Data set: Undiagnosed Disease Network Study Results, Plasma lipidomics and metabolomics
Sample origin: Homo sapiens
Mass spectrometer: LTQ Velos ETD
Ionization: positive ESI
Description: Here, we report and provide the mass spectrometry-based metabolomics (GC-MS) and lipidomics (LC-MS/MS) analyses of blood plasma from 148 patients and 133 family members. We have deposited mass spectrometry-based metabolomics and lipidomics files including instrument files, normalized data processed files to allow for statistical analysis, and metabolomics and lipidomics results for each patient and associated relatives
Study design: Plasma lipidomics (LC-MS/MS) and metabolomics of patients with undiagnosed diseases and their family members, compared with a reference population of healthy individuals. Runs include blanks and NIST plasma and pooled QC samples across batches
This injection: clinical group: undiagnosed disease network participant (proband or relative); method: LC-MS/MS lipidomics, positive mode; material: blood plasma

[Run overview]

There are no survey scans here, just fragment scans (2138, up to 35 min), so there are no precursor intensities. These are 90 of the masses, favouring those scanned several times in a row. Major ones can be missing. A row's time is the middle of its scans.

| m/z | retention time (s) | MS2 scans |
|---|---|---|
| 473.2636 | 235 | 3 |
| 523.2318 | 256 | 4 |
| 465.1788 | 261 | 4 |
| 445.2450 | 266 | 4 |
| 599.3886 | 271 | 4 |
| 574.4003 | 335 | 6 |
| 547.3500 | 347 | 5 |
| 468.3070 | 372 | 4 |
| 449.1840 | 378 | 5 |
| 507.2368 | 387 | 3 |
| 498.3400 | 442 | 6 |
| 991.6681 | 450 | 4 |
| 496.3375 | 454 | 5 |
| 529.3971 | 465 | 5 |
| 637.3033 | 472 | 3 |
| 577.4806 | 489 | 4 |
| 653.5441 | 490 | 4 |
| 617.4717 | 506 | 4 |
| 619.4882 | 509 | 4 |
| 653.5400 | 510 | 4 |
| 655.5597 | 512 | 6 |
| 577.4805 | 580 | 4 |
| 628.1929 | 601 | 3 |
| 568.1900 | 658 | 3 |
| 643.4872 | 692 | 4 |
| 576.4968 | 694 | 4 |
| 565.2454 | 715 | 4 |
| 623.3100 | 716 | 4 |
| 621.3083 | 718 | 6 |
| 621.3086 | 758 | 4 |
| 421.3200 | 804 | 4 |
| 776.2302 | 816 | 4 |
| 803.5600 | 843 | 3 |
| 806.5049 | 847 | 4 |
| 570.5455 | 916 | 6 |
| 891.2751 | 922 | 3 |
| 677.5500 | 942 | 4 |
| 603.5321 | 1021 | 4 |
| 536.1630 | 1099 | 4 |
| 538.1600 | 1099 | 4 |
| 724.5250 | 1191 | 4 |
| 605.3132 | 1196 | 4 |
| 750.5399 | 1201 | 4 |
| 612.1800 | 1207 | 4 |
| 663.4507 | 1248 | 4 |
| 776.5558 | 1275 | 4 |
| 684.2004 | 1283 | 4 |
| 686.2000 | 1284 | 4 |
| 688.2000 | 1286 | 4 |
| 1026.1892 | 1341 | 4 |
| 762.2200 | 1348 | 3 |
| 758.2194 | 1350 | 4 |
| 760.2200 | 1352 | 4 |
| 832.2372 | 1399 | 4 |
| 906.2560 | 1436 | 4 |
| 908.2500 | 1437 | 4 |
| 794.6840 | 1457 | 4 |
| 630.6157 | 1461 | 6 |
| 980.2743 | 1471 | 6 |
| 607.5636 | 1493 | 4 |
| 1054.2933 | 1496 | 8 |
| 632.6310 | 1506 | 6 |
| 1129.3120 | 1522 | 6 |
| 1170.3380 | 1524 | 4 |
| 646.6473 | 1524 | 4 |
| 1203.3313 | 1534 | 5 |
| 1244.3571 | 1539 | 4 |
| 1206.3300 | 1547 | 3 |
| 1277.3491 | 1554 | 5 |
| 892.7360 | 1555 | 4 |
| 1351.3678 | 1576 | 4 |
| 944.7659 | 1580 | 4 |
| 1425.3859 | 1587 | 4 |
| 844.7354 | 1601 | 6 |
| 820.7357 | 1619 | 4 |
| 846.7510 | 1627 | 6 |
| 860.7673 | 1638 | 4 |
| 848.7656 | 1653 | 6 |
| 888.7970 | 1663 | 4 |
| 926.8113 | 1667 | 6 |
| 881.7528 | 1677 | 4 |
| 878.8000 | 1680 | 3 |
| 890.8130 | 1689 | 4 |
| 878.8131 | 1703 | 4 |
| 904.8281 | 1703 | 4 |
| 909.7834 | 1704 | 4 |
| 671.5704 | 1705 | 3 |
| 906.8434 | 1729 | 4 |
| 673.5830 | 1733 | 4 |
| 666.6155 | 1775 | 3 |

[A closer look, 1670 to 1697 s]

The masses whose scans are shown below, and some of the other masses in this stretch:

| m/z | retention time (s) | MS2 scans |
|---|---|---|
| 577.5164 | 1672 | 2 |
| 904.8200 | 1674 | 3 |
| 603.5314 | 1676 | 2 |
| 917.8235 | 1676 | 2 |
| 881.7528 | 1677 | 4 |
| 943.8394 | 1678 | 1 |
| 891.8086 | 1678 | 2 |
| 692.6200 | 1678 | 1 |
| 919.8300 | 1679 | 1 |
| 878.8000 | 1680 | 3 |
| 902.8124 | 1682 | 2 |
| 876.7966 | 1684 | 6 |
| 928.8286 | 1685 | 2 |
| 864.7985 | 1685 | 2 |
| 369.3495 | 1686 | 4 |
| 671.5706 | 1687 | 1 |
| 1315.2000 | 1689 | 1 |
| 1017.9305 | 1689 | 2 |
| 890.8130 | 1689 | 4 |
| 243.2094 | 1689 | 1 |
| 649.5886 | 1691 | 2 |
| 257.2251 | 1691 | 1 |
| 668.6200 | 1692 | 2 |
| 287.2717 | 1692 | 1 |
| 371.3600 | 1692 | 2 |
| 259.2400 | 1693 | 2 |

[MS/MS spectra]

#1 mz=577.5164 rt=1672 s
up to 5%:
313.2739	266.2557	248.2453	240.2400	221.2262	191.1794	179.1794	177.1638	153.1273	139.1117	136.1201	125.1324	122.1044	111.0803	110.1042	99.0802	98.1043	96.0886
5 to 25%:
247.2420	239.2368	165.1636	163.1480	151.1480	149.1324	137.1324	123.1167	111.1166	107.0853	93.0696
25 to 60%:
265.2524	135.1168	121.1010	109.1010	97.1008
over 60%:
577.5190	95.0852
Composition C37H69O4+; not identified further. Confidence 1.00. Class: Glycerolipids.
Assigned peaks: 577.5190 = C37H69O4+ precursor; 265.2524 = C18H33O+; 247.2420 = C18H31+; 239.2368 = C16H31O+; 221.2262 = C16H29+; 165.1636 = C12H21+; 163.1480 = C12H19+; 153.1273 = C10H17O+; 151.1480 = C11H19+; 149.1324 = C11H17+; 139.1117 = C9H15O+; 137.1324 = C10H17+; 135.1168 = C10H15+; 125.1324 = C9H17+; 123.1167 = C9H15+; 121.1010 = C9H13+; 111.1166 = C8H15+; 109.1010 = C8H13+; 107.0853 = C8H11+; 97.1008 = C7H13+; 95.0852 = C7H11+; 93.0696 = C7H9+

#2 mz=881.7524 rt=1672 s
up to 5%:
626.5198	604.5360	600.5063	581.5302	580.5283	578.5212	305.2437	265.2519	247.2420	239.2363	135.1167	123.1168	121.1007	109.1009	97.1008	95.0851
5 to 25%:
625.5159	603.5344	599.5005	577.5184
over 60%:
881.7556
Ion C55H102NaO6+, likely [M+Na]+ of C55H102O6; structure open. Confidence 0.94. Class: Glycerolipids.
Assigned peaks: 881.7556 = C55H102NaO6+ precursor; 625.5159 = C39H70NaO4+; 265.2519 = C18H33O+; 247.2420 = C18H31+; 121.1007 = C9H13+; 109.1009 = C8H13+; 95.0851 = C7H11+

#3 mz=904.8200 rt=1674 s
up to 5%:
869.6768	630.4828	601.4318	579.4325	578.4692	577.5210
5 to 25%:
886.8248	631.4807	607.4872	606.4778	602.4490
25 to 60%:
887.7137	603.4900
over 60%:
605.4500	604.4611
Best ion formula, uncertain: C57H108NO6+. What was isolated is the M+2 isotope of that ion.

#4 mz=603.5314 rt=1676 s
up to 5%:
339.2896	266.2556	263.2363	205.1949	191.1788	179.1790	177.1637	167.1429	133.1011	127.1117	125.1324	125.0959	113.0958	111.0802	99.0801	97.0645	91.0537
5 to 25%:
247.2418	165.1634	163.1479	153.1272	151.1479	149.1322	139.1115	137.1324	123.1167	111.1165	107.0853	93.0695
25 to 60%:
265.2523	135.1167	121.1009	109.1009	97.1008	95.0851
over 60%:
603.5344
Composition C39H71O4+; not identified further. Confidence 1.00.
Assigned peaks: 603.5344 = C39H71O4+ precursor; 339.2896 = C21H39O3+; 265.2523 = C18H33O+; 263.2363 = C18H31O+; 247.2418 = C18H31+; 191.1788 = C14H23+; 177.1637 = C13H21+; 165.1634 = C12H21+; 163.1479 = C12H19+; 153.1272 = C10H17O+; 151.1479 = C11H19+; 149.1322 = C11H17+; 139.1115 = C9H15O+; 137.1324 = C10H17+; 135.1167 = C10H15+; 125.1324 = C9H17+; 125.0959 = C8H13O+; 123.1167 = C9H15+; 121.1009 = C9H13+; 111.1165 = C8H15+; 111.0802 = C7H11O+; 109.1009 = C8H13+; 107.0853 = C8H11+; 99.0801 = C6H11O+; 97.1008 = C7H13+; 97.0645 = C6H9O+; 95.0851 = C7H11+; 93.0695 = C7H9+

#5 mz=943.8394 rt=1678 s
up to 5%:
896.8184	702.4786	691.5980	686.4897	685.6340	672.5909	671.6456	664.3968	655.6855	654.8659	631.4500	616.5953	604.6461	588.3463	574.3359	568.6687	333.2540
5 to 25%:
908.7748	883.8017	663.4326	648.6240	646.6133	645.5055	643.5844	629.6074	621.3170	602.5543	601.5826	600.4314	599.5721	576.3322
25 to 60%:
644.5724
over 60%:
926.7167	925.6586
Best ion formula, uncertain: C59H111N2O6+. This ion alone may not settle the call.

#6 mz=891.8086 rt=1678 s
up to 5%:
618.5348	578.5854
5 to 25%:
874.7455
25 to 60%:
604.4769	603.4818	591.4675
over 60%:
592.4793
Composition C55H107N2O6+; not identified further. This ion alone may not settle the call. Some main peaks are unassigned, so the spectrum may be mixed.

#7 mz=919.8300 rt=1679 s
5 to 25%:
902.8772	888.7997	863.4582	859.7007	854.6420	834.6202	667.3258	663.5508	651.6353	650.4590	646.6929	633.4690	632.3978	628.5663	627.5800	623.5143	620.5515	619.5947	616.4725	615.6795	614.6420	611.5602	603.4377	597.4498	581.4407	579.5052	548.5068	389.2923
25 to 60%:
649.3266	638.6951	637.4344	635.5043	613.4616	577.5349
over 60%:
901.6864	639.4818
Best ion formula, uncertain: C57H109N2O6+. What was isolated is the M+2 isotope of that ion.

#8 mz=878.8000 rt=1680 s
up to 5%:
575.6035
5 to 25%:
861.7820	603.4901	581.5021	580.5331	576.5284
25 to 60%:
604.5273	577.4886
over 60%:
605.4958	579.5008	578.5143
Best ion formula, uncertain: C55H106NO6+. What was isolated is the M+2 isotope of that ion.

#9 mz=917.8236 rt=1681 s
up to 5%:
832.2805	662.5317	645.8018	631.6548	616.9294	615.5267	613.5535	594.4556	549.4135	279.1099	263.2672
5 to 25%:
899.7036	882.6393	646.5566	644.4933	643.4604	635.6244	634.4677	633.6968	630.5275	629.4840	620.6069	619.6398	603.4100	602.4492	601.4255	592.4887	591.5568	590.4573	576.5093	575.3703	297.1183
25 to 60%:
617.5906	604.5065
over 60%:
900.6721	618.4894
Best ion formula, uncertain: C57H109N2O6+. This scan alone may not settle the call.

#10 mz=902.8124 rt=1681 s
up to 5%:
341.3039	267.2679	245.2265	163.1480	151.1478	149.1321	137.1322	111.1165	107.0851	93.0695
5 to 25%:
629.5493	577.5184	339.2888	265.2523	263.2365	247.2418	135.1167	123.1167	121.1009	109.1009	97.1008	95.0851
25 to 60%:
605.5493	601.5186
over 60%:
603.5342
triacylglycerol; TG 54:3; C57H104O6; [M+NH4]+.
Assigned peaks: 629.5493 = C41H73O4+; 605.5493 = C39H73O4+; 603.5342 = C39H71O4+; 601.5186 = C39H69O4+; 577.5184 = C37H69O4+; 339.2888 = C21H39O3+; 265.2523 = C18H33O+; 263.2365 = C18H31O+; 247.2418 = C18H31+; 149.1321 = C11H17+; 135.1167 = C10H15+; 123.1167 = C9H15+; 121.1009 = C9H13+; 109.1009 = C8H13+; 97.1008 = C7H13+; 95.0851 = C7H11+

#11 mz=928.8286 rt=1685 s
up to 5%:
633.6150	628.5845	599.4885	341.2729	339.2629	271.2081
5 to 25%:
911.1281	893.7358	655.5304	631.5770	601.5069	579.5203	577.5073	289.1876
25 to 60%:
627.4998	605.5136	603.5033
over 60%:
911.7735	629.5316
Best ion formula, uncertain: C59H110NO6+. This scan alone may not settle the call.

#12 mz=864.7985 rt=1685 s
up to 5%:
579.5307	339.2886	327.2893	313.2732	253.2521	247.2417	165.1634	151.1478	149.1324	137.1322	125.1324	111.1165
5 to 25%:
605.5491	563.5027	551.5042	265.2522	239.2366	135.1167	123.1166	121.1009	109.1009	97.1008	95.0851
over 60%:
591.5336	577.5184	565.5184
Level 3: TG 51:1 | C54H102O6 | [M+NH4]+. Only the total of carbons and double bonds is known.
Assigned peaks: 605.5491 = C39H73O4+; 591.5336 = C38H71O4+; 579.5307 = C37H71O4+; 577.5184 = C37H69O4+; 565.5184 = C36H69O4+; 563.5027 = C36H67O4+; 551.5042 = C35H67O4+; 265.2522 = C18H33O+; 253.2521 = C17H33O+; 239.2366 = C16H31O+; 137.1322 = C10H17+; 135.1167 = C10H15+; 123.1166 = C9H15+; 121.1009 = C9H13+; 111.1165 = C8H15+; 109.1009 = C8H13+; 97.1008 = C7H13+; 95.0851 = C7H11+

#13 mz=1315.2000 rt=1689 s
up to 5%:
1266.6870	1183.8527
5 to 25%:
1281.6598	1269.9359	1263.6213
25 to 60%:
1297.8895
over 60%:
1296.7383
Best ion formula, uncertain: C90H156NO4+. This ion alone may not settle the call.

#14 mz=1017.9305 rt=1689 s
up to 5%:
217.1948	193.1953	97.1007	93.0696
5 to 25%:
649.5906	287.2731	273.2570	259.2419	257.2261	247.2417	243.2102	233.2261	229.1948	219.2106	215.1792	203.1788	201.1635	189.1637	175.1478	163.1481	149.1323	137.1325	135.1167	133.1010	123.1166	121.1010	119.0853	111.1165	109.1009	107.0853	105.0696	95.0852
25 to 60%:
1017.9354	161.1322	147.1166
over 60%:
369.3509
Small ions: 163.1481 C12H19+, 161.1322 C12H17+, 149.1323 C11H17+, 147.1166 C11H15+, 137.1325 C10H17+, 135.1167 C10H15+, 133.1010 C10H13+, 123.1166 C9H15+, 121.1010 C9H13+, 119.0853 C9H11+, 111.1165 C8H15+, 109.1009 C8H13+, 107.0853 C8H11+, 105.0696 C8H9+, 95.0852 C7H11+.

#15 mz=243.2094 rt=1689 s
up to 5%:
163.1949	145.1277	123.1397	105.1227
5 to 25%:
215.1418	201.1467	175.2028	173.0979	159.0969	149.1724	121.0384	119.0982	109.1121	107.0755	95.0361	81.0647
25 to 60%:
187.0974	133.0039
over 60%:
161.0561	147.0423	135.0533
Composition C18H27+; not identified further. This scan alone may not settle the call. Some main peaks are unassigned, so the spectrum may be mixed.

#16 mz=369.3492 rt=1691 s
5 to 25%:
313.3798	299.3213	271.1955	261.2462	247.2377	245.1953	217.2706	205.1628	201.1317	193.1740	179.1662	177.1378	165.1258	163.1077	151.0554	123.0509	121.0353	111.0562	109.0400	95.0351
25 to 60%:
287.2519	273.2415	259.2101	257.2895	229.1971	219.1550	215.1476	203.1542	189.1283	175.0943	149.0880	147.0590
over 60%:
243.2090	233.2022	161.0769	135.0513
Best ion formula, uncertain: C27H45+. This scan alone may not settle the call. Some main peaks are unassigned, so the spectrum may be mixed.

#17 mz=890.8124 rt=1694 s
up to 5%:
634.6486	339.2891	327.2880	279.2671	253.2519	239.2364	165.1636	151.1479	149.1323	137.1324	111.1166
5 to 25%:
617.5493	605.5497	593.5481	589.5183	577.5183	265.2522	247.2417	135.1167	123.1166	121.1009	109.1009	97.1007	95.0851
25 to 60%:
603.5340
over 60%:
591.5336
Level 3: TG 53:2 | C56H104O6 | [M+NH4]+.
Assigned peaks: 617.5493 = C40H73O4+; 605.5497 = C39H73O4+; 603.5340 = C39H71O4+; 593.5481 = C38H73O4+; 591.5336 = C38H71O4+; 589.5183 = C38H69O4+; 577.5183 = C37H69O4+; 265.2522 = C18H33O+; 253.2519 = C17H33O+; 247.2417 = C18H31+; 149.1323 = C11H17+; 135.1167 = C10H15+; 123.1166 = C9H15+; 121.1009 = C9H13+; 111.1166 = C8H15+; 109.1009 = C8H13+; 97.1007 = C7H13+; 95.0851 = C7H11+

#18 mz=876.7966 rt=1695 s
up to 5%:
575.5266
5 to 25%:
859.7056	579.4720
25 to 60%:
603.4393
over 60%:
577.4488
Best ion formula, uncertain: C55H106NO6+. This scan alone may not settle the call. Some main peaks are unassigned, so the spectrum may be mixed.

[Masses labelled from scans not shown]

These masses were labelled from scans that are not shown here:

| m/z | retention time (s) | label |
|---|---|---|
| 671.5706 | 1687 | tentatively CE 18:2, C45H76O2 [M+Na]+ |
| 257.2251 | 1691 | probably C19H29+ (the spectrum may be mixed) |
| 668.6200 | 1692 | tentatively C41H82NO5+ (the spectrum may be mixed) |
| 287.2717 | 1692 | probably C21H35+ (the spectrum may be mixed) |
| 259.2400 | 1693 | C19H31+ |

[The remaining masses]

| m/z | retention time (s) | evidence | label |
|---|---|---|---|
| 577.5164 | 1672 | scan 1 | C37H69O4+ |
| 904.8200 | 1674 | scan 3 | perhaps an isotope peak of C57H108NO6+ |
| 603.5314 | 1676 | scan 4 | C39H71O4+ |
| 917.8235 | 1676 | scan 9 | tentatively C57H109N2O6+ |
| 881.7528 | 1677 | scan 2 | probably C55H102O6 [M+Na]+ |
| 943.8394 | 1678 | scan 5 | tentatively C59H111N2O6+ |
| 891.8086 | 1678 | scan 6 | probably C55H107N2O6+ (the spectrum may be mixed) |
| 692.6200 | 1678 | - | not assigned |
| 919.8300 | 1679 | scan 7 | perhaps an isotope peak of C57H109N2O6+ |
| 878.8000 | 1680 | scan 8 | perhaps an isotope peak of C55H106NO6+ |
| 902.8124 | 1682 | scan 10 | TG 54:3, C57H104O6 [M+NH4]+ |
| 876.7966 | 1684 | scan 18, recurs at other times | tentatively C55H106NO6+ (the spectrum may be mixed) (perhaps background, or a peak's tail) |
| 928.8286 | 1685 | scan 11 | tentatively C59H110NO6+ |
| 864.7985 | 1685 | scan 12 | TG 51:1, C54H102O6 [M+NH4]+ |
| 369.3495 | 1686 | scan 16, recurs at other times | tentatively C27H45+ (the spectrum may be mixed) (perhaps background, or a peak's tail) |
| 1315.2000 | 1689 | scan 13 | tentatively C90H156NO4+ |
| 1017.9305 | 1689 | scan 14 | not assigned |
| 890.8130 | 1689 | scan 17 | TG 53:2, C56H104O6 [M+NH4]+ |
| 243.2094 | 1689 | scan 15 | probably C18H27+ (the spectrum may be mixed) |
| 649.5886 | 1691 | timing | probably [M+H]+ of the molecule that gives 671.5706 (tentatively CE 18:2) |
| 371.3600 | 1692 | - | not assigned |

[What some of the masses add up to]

- At 1687 s, 2 masses probably come from one molecule, tentatively CE 18:2 (C45H76O2): 671.5706 [M+Na]+ and 649.5886 [M+H]+.